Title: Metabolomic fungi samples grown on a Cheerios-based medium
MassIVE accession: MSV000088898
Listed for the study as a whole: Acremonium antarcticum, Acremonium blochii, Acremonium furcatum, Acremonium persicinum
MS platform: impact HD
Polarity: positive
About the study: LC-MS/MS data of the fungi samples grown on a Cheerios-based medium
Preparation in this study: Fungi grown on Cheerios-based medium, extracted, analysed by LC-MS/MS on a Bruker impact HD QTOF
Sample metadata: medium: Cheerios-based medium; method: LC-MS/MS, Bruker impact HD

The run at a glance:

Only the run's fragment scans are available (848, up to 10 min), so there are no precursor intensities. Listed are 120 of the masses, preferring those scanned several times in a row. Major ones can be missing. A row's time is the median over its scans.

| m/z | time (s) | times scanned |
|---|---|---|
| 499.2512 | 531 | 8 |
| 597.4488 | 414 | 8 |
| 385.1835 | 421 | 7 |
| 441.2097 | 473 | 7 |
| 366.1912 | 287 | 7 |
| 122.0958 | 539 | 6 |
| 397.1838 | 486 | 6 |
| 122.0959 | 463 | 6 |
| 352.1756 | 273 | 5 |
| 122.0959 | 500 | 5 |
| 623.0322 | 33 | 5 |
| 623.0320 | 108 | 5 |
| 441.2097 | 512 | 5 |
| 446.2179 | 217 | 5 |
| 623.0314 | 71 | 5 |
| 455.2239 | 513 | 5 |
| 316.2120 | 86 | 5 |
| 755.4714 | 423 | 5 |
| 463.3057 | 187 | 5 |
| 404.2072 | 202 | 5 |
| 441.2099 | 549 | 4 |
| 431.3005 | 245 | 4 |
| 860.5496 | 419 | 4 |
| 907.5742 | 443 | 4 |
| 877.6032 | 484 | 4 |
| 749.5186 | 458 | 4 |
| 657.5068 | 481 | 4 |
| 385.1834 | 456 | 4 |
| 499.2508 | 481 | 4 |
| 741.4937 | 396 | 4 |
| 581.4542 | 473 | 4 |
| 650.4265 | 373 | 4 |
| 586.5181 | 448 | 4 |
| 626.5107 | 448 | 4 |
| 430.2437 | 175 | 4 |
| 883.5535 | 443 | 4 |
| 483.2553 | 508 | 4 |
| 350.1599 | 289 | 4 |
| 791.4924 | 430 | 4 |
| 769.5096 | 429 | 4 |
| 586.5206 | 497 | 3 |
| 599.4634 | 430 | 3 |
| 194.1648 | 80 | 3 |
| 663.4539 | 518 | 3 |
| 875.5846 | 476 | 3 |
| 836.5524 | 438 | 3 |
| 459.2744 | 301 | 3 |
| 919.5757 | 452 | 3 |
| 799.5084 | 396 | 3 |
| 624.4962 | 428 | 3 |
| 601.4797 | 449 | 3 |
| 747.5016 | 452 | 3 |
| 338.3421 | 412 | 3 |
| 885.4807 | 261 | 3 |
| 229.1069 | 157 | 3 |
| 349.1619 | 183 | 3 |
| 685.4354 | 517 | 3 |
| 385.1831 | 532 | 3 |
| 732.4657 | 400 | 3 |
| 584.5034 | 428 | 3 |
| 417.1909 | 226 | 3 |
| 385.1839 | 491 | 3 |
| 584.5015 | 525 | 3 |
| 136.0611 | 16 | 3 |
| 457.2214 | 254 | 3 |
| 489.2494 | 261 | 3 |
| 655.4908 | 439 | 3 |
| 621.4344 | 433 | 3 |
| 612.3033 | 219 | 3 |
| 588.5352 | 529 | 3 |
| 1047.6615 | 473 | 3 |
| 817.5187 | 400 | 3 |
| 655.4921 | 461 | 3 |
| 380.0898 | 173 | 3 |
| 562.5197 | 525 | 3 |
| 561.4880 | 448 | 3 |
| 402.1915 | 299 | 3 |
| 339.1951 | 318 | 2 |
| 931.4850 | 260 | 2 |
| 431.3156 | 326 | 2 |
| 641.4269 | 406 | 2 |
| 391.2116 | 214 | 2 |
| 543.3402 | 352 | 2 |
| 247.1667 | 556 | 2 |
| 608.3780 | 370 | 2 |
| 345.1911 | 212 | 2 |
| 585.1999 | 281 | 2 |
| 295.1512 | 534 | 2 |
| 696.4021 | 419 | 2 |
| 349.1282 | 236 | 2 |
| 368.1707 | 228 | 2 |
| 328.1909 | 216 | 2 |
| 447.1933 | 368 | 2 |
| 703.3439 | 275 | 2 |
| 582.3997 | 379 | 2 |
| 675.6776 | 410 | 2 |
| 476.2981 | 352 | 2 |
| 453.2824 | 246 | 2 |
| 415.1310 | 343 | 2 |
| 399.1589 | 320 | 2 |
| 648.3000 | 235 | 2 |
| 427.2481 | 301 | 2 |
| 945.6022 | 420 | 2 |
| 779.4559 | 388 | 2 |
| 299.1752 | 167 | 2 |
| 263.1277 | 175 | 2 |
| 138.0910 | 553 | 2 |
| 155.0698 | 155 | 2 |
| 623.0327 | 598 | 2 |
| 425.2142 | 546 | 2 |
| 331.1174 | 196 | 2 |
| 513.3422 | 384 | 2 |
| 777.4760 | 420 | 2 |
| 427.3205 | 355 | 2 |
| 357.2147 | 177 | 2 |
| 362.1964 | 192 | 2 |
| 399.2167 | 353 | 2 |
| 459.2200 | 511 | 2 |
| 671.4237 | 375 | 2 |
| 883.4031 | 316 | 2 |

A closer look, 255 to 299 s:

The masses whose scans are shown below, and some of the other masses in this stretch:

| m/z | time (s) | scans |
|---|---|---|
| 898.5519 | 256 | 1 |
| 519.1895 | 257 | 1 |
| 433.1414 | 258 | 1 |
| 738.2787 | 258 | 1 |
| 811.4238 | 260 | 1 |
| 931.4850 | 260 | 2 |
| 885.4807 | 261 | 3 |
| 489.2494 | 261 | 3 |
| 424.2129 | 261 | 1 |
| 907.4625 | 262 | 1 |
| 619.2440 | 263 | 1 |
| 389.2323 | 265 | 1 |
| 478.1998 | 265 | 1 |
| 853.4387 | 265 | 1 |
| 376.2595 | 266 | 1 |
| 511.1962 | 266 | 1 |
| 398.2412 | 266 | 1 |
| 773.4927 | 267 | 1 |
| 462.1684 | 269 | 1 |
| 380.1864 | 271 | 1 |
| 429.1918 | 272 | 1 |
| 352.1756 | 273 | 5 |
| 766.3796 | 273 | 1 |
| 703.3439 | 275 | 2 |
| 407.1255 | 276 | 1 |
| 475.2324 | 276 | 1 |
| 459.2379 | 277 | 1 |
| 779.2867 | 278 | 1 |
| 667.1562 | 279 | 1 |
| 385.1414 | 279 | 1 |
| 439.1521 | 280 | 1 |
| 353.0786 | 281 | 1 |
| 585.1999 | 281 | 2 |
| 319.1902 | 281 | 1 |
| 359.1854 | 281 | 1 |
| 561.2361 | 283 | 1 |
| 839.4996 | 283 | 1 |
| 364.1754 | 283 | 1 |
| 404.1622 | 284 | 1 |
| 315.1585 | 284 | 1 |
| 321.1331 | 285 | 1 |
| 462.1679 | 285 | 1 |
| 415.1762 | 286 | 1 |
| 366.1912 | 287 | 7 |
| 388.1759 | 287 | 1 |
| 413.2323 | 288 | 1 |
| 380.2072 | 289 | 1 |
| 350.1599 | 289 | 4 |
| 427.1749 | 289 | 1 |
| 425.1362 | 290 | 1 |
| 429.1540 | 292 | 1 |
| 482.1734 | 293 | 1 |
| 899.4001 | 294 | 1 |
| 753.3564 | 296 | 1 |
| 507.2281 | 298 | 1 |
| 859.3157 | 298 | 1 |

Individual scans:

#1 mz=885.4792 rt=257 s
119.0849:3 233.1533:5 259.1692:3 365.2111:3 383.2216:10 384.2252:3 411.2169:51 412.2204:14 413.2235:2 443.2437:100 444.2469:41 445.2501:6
Composition C52H69O12+; not identified further.

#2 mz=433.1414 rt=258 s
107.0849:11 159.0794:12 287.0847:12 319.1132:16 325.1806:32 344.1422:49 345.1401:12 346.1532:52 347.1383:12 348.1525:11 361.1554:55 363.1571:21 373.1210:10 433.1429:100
Losses from the precursor: C3H2O3 to 347.1383. By mass alone: 107.0849 C8H11+. No confident formula. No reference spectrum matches.

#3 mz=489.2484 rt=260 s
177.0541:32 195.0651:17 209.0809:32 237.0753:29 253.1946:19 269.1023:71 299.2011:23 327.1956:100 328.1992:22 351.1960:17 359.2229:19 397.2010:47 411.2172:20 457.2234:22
Losses from the precursor: C6H10O5 to 327.1956. No confident formula. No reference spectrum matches.

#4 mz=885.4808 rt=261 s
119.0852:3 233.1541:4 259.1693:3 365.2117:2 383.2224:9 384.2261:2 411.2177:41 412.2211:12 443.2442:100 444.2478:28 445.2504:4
Composition C52H69O12+; not identified further.

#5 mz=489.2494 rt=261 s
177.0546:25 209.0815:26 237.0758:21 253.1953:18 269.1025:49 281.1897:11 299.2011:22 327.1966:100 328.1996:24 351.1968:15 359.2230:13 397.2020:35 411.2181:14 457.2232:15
Losses from the precursor: C6H10O5 to 327.1966. No confident formula. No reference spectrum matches.

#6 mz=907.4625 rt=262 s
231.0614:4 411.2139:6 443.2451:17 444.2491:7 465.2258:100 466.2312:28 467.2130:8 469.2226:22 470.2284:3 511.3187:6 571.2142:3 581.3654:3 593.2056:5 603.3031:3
Ion formula probably C52H68NaO12+. This ion alone may not settle the call. Confidence 0.88.
Peaks:
  443.2451 C19H39O11+
  465.2258 C28H33O6+
  469.2226 C18H38NaO12+
  511.3187 C35H43O3+

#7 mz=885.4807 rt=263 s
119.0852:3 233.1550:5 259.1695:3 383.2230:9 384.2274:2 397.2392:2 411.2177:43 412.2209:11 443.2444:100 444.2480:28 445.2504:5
Composition C52H69O12+; not identified further.

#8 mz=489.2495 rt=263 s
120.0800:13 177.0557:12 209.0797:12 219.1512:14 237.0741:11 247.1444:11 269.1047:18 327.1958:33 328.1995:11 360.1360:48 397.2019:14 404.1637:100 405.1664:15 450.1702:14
Ion formula probably C28H33N4O4+. Confidence 0.57.
Peaks:
  120.0800 C8H10N+
  177.0557 C13H7N+•
  209.0797 C11H13O4+
  237.0741 C10H11N3O4+•
  269.1047 C16H15NO3+•
  327.1958 C24H25N+•
  360.1360 C26H18NO+

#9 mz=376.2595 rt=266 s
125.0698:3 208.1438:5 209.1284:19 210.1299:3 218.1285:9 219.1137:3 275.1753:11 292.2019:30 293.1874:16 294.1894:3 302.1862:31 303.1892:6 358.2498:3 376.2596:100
[M+H]+ of C21H33N3O3, probably CC(C)(C)C(=O)Nc1cc(NC(=O)C(C)(C)C)cc(NC(=O)C(C)(C)C)c1. Confidence 0.71.
Candidates for C21H33N3O3 [M+H]+, with the chance of each:
  71% CC(C)(C)C(=O)Nc1cc(NC(=O)C(C)(C)C)cc(NC(=O)C(C)(C)C)c1
  29% something else
Peaks:
  125.0698 C6H9N2O+
  208.1438 C11H18N3O+
  209.1284 C11H17N2O2+
  218.1285 C12H16N3O+
  275.1753 C16H23N2O2+ from *c1cc(NC(=O)C(C)(C)C)cc(NC(=O)C(C)(C)C)c1
  376.2596 precursor

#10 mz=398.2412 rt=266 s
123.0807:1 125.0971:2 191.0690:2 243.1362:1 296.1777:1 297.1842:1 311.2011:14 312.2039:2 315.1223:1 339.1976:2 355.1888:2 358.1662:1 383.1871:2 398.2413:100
Elutes with scan 9, and together they fit one molecule, C21H33N3O3, as [M+H]+ there and [M+Na]+ here. So this ion is probably C21H33N3NaO3+.

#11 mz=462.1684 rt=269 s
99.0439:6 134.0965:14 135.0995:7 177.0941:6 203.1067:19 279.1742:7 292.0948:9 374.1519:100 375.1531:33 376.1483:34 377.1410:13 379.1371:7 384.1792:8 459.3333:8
By mass alone: 134.0965 C9H12N+, 99.0439 C5H7O2+. Ranked ion formulas (unconfirmed): C22H28N3O6S+ 0.13. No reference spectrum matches.

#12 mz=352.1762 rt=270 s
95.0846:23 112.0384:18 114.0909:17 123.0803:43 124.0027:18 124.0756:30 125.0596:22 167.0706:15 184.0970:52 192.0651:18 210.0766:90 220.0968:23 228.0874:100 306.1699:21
Likely formula C18H25NO6 ([M+H]+, ion C18H26NO6+). Confidence 0.98.
Candidates for C18H25NO6 [M+H]+, with the chance of each:
  49% Demethyl-harzianic acid, CCCC=CC=CC(O)=C1C(=O)NC(CC(O)(C(=O)O)C(C)C)C1=O
  51% something else
Peaks:
  95.0846 C7H11+
  112.0384 C5H6NO2+
  114.0909 C6H12NO+
  123.0803 C8H11O+
  124.0756 C7H10NO+
  125.0596 C7H9O2+
  167.0706 C9H11O3+
  184.0970 C9H14NO3+
  192.0651 C10H10NO3+
  220.0968 C12H14NO3+
  306.1699 C17H24NO4+

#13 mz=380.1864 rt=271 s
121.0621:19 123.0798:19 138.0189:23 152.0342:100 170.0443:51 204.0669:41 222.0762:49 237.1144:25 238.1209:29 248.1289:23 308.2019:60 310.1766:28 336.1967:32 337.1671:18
Ion formula probably C23H26NO4+. This scan alone may not settle the call. Confidence 0.73.
Candidates for C23H25NO4 [M+H]+, with the chance of each:
  13% CC12CCC(O)C(C)(C(=O)O)C1(O)CCc1cc3[nH]c4ccccc4c3cc12
  9% Xiamycin C, CC12CCC(O)C(C)(C(=O)O)C1CC(O)c1cc3[nH]c4ccccc4c3cc12
  7% Oridamycin B, CC12CCC(O)C(CO)(C(=O)O)C1CCc1cc3[nH]c4ccccc4c3cc12
  3% Oxiamycin, CC12CCC(O)C(C)(C(=O)O)C1CCc1cc3[nH]c4ccccc4c3cc1O2
  68% something else
Peaks:
  123.0798 C8H11O+
  138.0189 C6H4NO3+
  152.0342 C7H6NO3+
  170.0443 C7H8NO4+
  222.0762 C11H12NO4+
  237.1144 C16H15NO+•
  238.1209 C16H16NO+
  337.1671 C21H23NO3+•

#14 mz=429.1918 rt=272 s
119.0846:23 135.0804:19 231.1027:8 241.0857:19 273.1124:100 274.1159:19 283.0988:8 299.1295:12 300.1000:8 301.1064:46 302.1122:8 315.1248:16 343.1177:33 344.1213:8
By mass alone: 135.0804 C9H11O+, 119.0846 C9H11+. No confident formula. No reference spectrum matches.

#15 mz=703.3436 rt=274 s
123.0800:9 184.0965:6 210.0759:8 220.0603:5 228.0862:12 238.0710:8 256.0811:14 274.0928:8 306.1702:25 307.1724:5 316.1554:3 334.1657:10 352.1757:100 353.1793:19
Comes out with scan 12, and the two masses fit one molecule, C18H25NO6, as [M+H]+ there and [2M+H]+ here. That would make the ion C36H51N2O12+.
Peaks:
  123.0800 C8H11O+
  184.0965 C9H14NO3+
  210.0759 C10H12NO4+
  220.0603 C11H10NO4+
  228.0862 C10H14NO5+
  238.0710 C11H12NO5+
  256.0811 C11H14NO6+
  306.1702 C17H24NO4+
  352.1757 C18H26NO6+

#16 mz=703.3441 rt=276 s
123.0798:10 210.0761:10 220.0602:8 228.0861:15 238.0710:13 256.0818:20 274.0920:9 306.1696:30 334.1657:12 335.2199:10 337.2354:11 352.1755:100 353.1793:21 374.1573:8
Comes out with scan 12, and the two masses fit one molecule, C18H25NO6, as [M+H]+ there and [2M+H]+ here. The ion is then C36H51N2O12+.
Peaks:
  123.0798 C8H11O+
  210.0761 C10H12NO4+
  220.0602 C11H10NO4+
  228.0861 C10H14NO5+
  238.0710 C11H12NO5+
  274.0920 C11H16NO7+
  306.1696 C17H24NO4+
  334.1657 C21H22N2O2+•
  335.2199 C20H31O4+
  337.2354 C20H33O4+
  352.1755 C18H26NO6+
  374.1573 C20H24NO6+

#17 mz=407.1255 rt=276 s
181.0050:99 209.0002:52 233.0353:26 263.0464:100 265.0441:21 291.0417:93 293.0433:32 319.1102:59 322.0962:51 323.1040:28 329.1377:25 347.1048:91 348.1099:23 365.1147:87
Losses from the precursor: C2H2O to 365.1147. No confident formula. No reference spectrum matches.

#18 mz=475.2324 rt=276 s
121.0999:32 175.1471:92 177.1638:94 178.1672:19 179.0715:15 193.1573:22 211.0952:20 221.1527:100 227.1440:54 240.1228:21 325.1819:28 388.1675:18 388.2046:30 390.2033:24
Composition C26H35O8+; not identified further. Confidence 0.97.
Peaks:
  121.0999 C9H13+
  175.1471 C13H19+
  177.1638 C13H21+
  193.1573 C13H21O+
  211.0952 C11H15O4+
  221.1527 C14H21O2+
  390.2033 C22H30O6+•

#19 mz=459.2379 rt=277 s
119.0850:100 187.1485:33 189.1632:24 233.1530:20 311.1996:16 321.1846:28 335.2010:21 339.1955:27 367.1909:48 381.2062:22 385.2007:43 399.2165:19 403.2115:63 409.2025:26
Likely formula C26H34O7 ([M+H]+, ion C26H35O7+). Confidence 0.84.
Peaks:
  119.0850 C9H11+
  189.1632 C14H21+
  233.1530 C15H21O2+
  311.1996 C21H27O2+
  321.1846 C22H25O2+
  339.1955 C22H27O3+
  381.2062 C24H29O4+
  385.2007 C23H29O5+
  399.2165 C24H31O5+
  403.2115 C23H31O6+

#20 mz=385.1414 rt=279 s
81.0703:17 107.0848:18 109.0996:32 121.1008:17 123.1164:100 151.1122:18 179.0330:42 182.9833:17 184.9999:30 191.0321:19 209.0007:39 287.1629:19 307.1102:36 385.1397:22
Losses from the precursor: H3PO4 to 287.1629. By mass alone: 123.1164 C9H15+, 121.1008 C9H13+, 107.0848 C8H11+, 81.0703 C6H9+. No confident formula. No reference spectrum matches.

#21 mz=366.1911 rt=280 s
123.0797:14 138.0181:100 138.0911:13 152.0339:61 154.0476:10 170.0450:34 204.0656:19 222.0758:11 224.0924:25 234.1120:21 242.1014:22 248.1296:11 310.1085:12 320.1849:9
[M+H]+ of C19H27NO6; best candidate, uncertain: Harzianic acid, CCCC=CC=CC(O)=C1C(=O)C(CC(O)(C(=O)O)C(C)C)N(C)C1=O. Confidence 0.60.
Candidates for C19H27NO6 [M+H]+, with the chance of each:
  60% Harzianic acid, CCCC=CC=CC(O)=C1C(=O)C(CC(O)(C(=O)O)C(C)C)N(C)C1=O
  3% CCCC=CC=CC(O)=C1C(=O)NC(CC(O)(C(=O)O)C(C)CC)C1=O (in silico)
  37% something else
Peaks:
  123.0797 C8H11O+
  138.0181 C6H4NO3+
  138.0911 C8H12NO+
  152.0339 C7H6NO3+
  170.0450 C7H8NO4+
  204.0656 C11H10NO3+
  222.0758 C11H12NO4+
  234.1120 C13H16NO3+
  242.1014 C11H16NO5+
  320.1849 C18H26NO4+

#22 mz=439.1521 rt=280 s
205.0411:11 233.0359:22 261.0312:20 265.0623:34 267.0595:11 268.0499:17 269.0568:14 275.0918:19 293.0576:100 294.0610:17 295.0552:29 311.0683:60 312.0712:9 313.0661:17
Ion formula probably C26H24NaO5+. This ion alone may not settle the call. Confidence 0.65.
Peaks:
  265.0623 C18H10NaO+
  269.0568 C17H10NaO2+
  295.0552 C15H12NaO5+
  311.0683 C21H11O3+

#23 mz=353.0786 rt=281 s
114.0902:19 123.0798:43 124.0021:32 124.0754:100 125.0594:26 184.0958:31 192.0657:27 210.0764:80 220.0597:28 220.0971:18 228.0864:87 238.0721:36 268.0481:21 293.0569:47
Losses from the precursor: C2H4O2 to 293.0569. By mass alone: 125.0594 C7H9O2+, 124.0754 C7H10NO+, 123.0798 C8H11O+. No confident formula. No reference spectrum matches.

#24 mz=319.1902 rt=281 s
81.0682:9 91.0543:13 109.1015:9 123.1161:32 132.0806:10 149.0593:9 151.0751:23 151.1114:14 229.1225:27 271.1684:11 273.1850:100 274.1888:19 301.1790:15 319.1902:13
Likely formula C19H26O4 ([M+H]+, ion C19H27O4+). Confidence 0.76.
Peaks:
  91.0543 C7H7+
  109.1015 C8H13+
  123.1161 C9H15+
  149.0593 C9H9O2+
  151.0751 C9H11O2+
  151.1114 C10H15O+
  229.1225 C15H17O2+
  271.1684 C18H23O2+
  273.1850 C18H25O2+
  301.1790 C19H25O3+
  319.1902 precursor

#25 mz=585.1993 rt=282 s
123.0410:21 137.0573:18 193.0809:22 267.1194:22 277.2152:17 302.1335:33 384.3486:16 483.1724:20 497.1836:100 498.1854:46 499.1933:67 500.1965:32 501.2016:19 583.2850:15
No confident formula. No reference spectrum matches.

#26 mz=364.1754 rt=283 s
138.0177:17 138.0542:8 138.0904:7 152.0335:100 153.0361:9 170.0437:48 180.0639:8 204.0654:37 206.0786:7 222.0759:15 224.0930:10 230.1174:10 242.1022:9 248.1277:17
Likely formula C19H25NO6 ([M+H]+, ion C19H26NO6+). Confidence 0.90.
Peaks:
  138.0177 C6H4NO3+
  138.0542 C7H8NO2+
  138.0904 C8H12NO+
  152.0335 C7H6NO3+
  170.0437 C7H8NO4+
  180.0639 C9H10NO3+
  204.0654 C11H10NO3+
  222.0759 C11H12NO4+
  230.1174 C14H16NO2+
  242.1022 C11H16NO5+
  248.1277 C14H18NO3+

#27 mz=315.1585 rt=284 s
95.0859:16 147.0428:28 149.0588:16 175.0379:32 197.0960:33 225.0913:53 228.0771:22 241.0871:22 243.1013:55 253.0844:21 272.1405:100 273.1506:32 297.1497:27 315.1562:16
Composition C19H23O4+; not identified further. Confidence 1.00.
Peaks:
  95.0859 C7H11+
  147.0428 C9H7O2+
  149.0588 C9H9O2+
  175.0379 C10H7O3+
  197.0960 C14H13O+
  228.0771 C14H12O3+•
  243.1013 C15H15O3+
  253.0844 C16H13O3+
  272.1405 C17H20O3+•
  315.1562 precursor

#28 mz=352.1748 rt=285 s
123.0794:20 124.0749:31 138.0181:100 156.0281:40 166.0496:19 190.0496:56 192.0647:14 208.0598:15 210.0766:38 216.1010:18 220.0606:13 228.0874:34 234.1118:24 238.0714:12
Ion formula probably C18H26NO6+. Confidence 0.86.
Candidates for C18H25NO6 [M+H]+, with the chance of each:
  29% Retrorsine, CC=C1CC(C)C(O)(CO)C(=O)OCC2=CCN3CCC(OC1=O)C23
  71% something else
Peaks:
  123.0794 C8H11O+
  124.0749 C7H10NO+
  138.0181 C6H4NO3+
  156.0281 C6H6NO4+
  166.0496 C8H8NO3+
  190.0496 C10H8NO3+
  192.0647 C10H10NO3+
  208.0598 C10H10NO4+
  216.1010 C13H14NO2+
  234.1118 C13H16NO3+

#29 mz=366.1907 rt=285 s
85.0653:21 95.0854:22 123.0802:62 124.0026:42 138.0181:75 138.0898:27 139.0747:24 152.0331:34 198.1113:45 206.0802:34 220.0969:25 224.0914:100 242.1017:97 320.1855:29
Likely formula C19H27NO6 ([M+H]+, ion C19H28NO6+). Confidence 0.97.
Candidates for C19H27NO6 [M+H]+, with the chance of each:
  29% Harzianic acid, CCCC=CC=CC(O)=C1C(=O)C(CC(O)(C(=O)O)C(C)C)N(C)C1=O
  3% CCCC=CC=CC(O)=C1C(=O)NC(CC(O)(C(=O)O)C(C)CC)C1=O (in silico)
  68% something else
Peaks:
  85.0653 C5H9O+
  95.0854 C7H11+
  123.0802 C8H11O+
  138.0181 C6H4NO3+
  138.0898 C8H12NO+
  139.0747 C8H11O2+
  152.0331 C7H6NO3+
  198.1113 C10H16NO3+
  206.0802 C11H12NO3+
  220.0969 C12H14NO3+
  224.0914 C11H14NO4+
  242.1017 C11H16NO5+
  320.1855 C18H26NO4+

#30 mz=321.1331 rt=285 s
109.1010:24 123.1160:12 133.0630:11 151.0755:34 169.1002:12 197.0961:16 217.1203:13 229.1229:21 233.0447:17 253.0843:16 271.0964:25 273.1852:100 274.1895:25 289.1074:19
Likely formula C17H20O6 ([M+H]+, ion C17H21O6+).

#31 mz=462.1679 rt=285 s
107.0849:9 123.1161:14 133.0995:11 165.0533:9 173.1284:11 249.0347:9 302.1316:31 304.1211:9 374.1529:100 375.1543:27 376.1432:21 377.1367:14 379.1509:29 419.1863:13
By mass alone: 123.1161 C9H15+, 107.0849 C8H11+. No confident formula. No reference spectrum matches.

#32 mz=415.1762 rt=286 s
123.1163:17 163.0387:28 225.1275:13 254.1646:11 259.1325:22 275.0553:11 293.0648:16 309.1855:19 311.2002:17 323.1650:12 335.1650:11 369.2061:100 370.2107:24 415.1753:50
By mass alone: 123.1163 C9H15+. No confident formula. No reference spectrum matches.

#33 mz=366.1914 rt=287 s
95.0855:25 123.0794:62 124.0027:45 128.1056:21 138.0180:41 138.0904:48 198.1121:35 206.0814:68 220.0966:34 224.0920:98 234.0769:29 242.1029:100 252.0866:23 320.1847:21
Likely formula C19H27NO6 ([M+H]+, ion C19H28NO6+). Confidence 0.97.
Candidates for C19H27NO6 [M+H]+, with the chance of each:
  29% Harzianic acid, CCCC=CC=CC(O)=C1C(=O)C(CC(O)(C(=O)O)C(C)C)N(C)C1=O
  3% CCCC=CC=CC(O)=C1C(=O)NC(CC(O)(C(=O)O)C(C)CC)C1=O (in silico)
  68% something else
Peaks:
  95.0855 C7H11+
  123.0794 C8H11O+
  128.1056 C7H14NO+
  138.0180 C6H4NO3+
  138.0904 C8H12NO+
  198.1121 C10H16NO3+
  220.0966 C12H14NO3+
  252.0866 C12H14NO5+
  320.1847 C18H26NO4+

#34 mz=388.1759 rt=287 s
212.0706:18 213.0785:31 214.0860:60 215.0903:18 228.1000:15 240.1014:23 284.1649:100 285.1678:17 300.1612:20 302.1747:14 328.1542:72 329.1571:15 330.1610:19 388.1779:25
Ion formula probably C21H26NO6+. Confidence 0.61.
Peaks:
  212.0706 C13H10NO2+
  213.0785 C13H11NO2+•
  214.0860 C13H12NO2+
  228.1000 C14H14NO2+
  240.1014 C15H14NO2+
  302.1747 C18H24NO3+
  328.1542 C19H22NO4+
  388.1779 precursor

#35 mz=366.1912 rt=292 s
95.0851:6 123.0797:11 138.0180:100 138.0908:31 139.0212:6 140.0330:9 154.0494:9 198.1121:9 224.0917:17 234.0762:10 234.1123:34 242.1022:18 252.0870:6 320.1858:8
Likely formula C19H27NO6 ([M+H]+, ion C19H28NO6+). Confidence 0.95.
Candidates for C19H27NO6 [M+H]+, with the chance of each:
  45% Harzianic acid, CCCC=CC=CC(O)=C1C(=O)C(CC(O)(C(=O)O)C(C)C)N(C)C1=O
  55% something else
Peaks:
  95.0851 C7H11+
  123.0797 C8H11O+
  138.0180 C6H4NO3+
  138.0908 C8H12NO+
  140.0330 C6H6NO3+
  154.0494 C7H8NO3+
  198.1121 C10H16NO3+
  224.0917 C11H14NO4+
  234.0762 C12H12NO4+
  234.1123 C13H16NO3+
  242.1022 C11H16NO5+
  320.1858 C18H26NO4+

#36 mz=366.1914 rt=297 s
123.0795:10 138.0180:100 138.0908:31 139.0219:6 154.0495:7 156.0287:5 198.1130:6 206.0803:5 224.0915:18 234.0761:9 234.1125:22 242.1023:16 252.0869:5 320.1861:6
Likely formula C19H27NO6 ([M+H]+, ion C19H28NO6+). Confidence 0.95.
Candidates for C19H27NO6 [M+H]+, with the chance of each:
  45% Harzianic acid, CCCC=CC=CC(O)=C1C(=O)C(CC(O)(C(=O)O)C(C)C)N(C)C1=O
  55% something else
Peaks:
  123.0795 C8H11O+
  138.0180 C6H4NO3+
  138.0908 C8H12NO+
  154.0495 C7H8NO3+
  156.0287 C6H6NO4+
  206.0803 C11H12NO3+
  224.0915 C11H14NO4+
  234.0761 C12H12NO4+
  234.1125 C13H16NO3+
  242.1023 C11H16NO5+

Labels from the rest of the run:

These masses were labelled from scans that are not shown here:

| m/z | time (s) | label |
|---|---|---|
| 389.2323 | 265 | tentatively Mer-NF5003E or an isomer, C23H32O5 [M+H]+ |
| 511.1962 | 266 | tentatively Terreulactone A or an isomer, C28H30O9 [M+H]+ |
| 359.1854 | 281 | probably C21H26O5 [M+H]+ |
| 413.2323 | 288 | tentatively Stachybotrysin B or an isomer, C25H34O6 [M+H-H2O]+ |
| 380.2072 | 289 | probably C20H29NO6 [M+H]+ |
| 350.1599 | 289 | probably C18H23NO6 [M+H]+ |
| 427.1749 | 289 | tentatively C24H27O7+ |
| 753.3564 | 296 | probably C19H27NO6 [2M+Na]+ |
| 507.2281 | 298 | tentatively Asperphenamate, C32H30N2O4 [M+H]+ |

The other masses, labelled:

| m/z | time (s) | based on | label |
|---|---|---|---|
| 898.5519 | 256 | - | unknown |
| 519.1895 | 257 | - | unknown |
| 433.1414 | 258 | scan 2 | unknown |
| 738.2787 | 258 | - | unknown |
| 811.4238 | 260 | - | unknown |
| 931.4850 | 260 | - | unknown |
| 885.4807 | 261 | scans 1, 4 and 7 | probably C52H69O12+ |
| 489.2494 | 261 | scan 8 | tentatively C28H33N4O4+ |
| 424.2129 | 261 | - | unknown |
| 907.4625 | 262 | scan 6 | tentatively C52H68NaO12+ |
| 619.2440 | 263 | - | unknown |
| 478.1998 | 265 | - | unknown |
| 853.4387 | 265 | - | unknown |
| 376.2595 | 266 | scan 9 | likely CC(C)(C)C(=O)Nc1cc(NC(=O)C(C)(C)C)cc(NC(=O)C(C)(C)C)c1, C21H33N3O3 [M+H]+, usually a lab contaminant |
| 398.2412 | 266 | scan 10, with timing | probably [M+Na]+ of the molecule that gives 376.2595 (C21H33N3O3), usually a lab contaminant |
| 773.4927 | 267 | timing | probably [2M+Na]+ of the molecule that gives 376.2595 (C21H33N3O3), usually a lab contaminant |
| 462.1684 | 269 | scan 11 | unknown |
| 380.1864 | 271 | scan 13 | tentatively C23H26NO4+ |
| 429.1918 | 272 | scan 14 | unknown |
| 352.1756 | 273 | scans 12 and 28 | probably C18H25NO6 [M+H]+ |
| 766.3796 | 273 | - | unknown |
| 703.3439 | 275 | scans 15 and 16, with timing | probably [2M+H]+ of the molecule that gives 352.1756 (C18H25NO6) |
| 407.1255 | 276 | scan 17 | unknown |
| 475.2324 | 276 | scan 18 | C26H35O8+ |
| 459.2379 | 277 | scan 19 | probably C26H34O7 [M+H]+ |
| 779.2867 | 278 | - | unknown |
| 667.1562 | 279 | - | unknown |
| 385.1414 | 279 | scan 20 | unknown |
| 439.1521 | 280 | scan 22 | tentatively C26H24NaO5+ |
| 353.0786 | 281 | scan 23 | unknown |
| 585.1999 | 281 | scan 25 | unknown |
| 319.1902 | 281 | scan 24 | probably C19H26O4 [M+H]+ |
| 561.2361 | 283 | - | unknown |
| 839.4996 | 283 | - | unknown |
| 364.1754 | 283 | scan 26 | probably C19H25NO6 [M+H]+ |
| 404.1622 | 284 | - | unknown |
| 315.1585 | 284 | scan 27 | C19H23O4+ |
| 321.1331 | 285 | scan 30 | probably C17H20O6 [M+H]+ |
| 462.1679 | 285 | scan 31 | unknown |
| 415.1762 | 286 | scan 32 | unknown |
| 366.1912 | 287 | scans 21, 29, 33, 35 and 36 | tentatively Harzianic acid, C19H27NO6 [M+H]+ |
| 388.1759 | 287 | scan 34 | tentatively C21H26NO6+ |
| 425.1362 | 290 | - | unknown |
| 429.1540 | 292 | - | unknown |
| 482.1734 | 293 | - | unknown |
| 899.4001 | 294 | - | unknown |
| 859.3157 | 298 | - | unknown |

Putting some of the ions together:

- At 266 s, 3 masses probably come from one molecule, likely CC(C)(C)C(=O)Nc1cc(NC(=O)C(C)(C)C)cc(NC(=O)C(C)(C)C)c1 (C21H33N3O3), usually a lab contaminant: 376.2595 [M+H]+, 398.2412 [M+Na]+ and 773.4927 [2M+Na]+.
- At 273 s, 2 masses probably come from one molecule, C18H25NO6: 352.1756 [M+H]+ and 703.3439 [2M+H]+.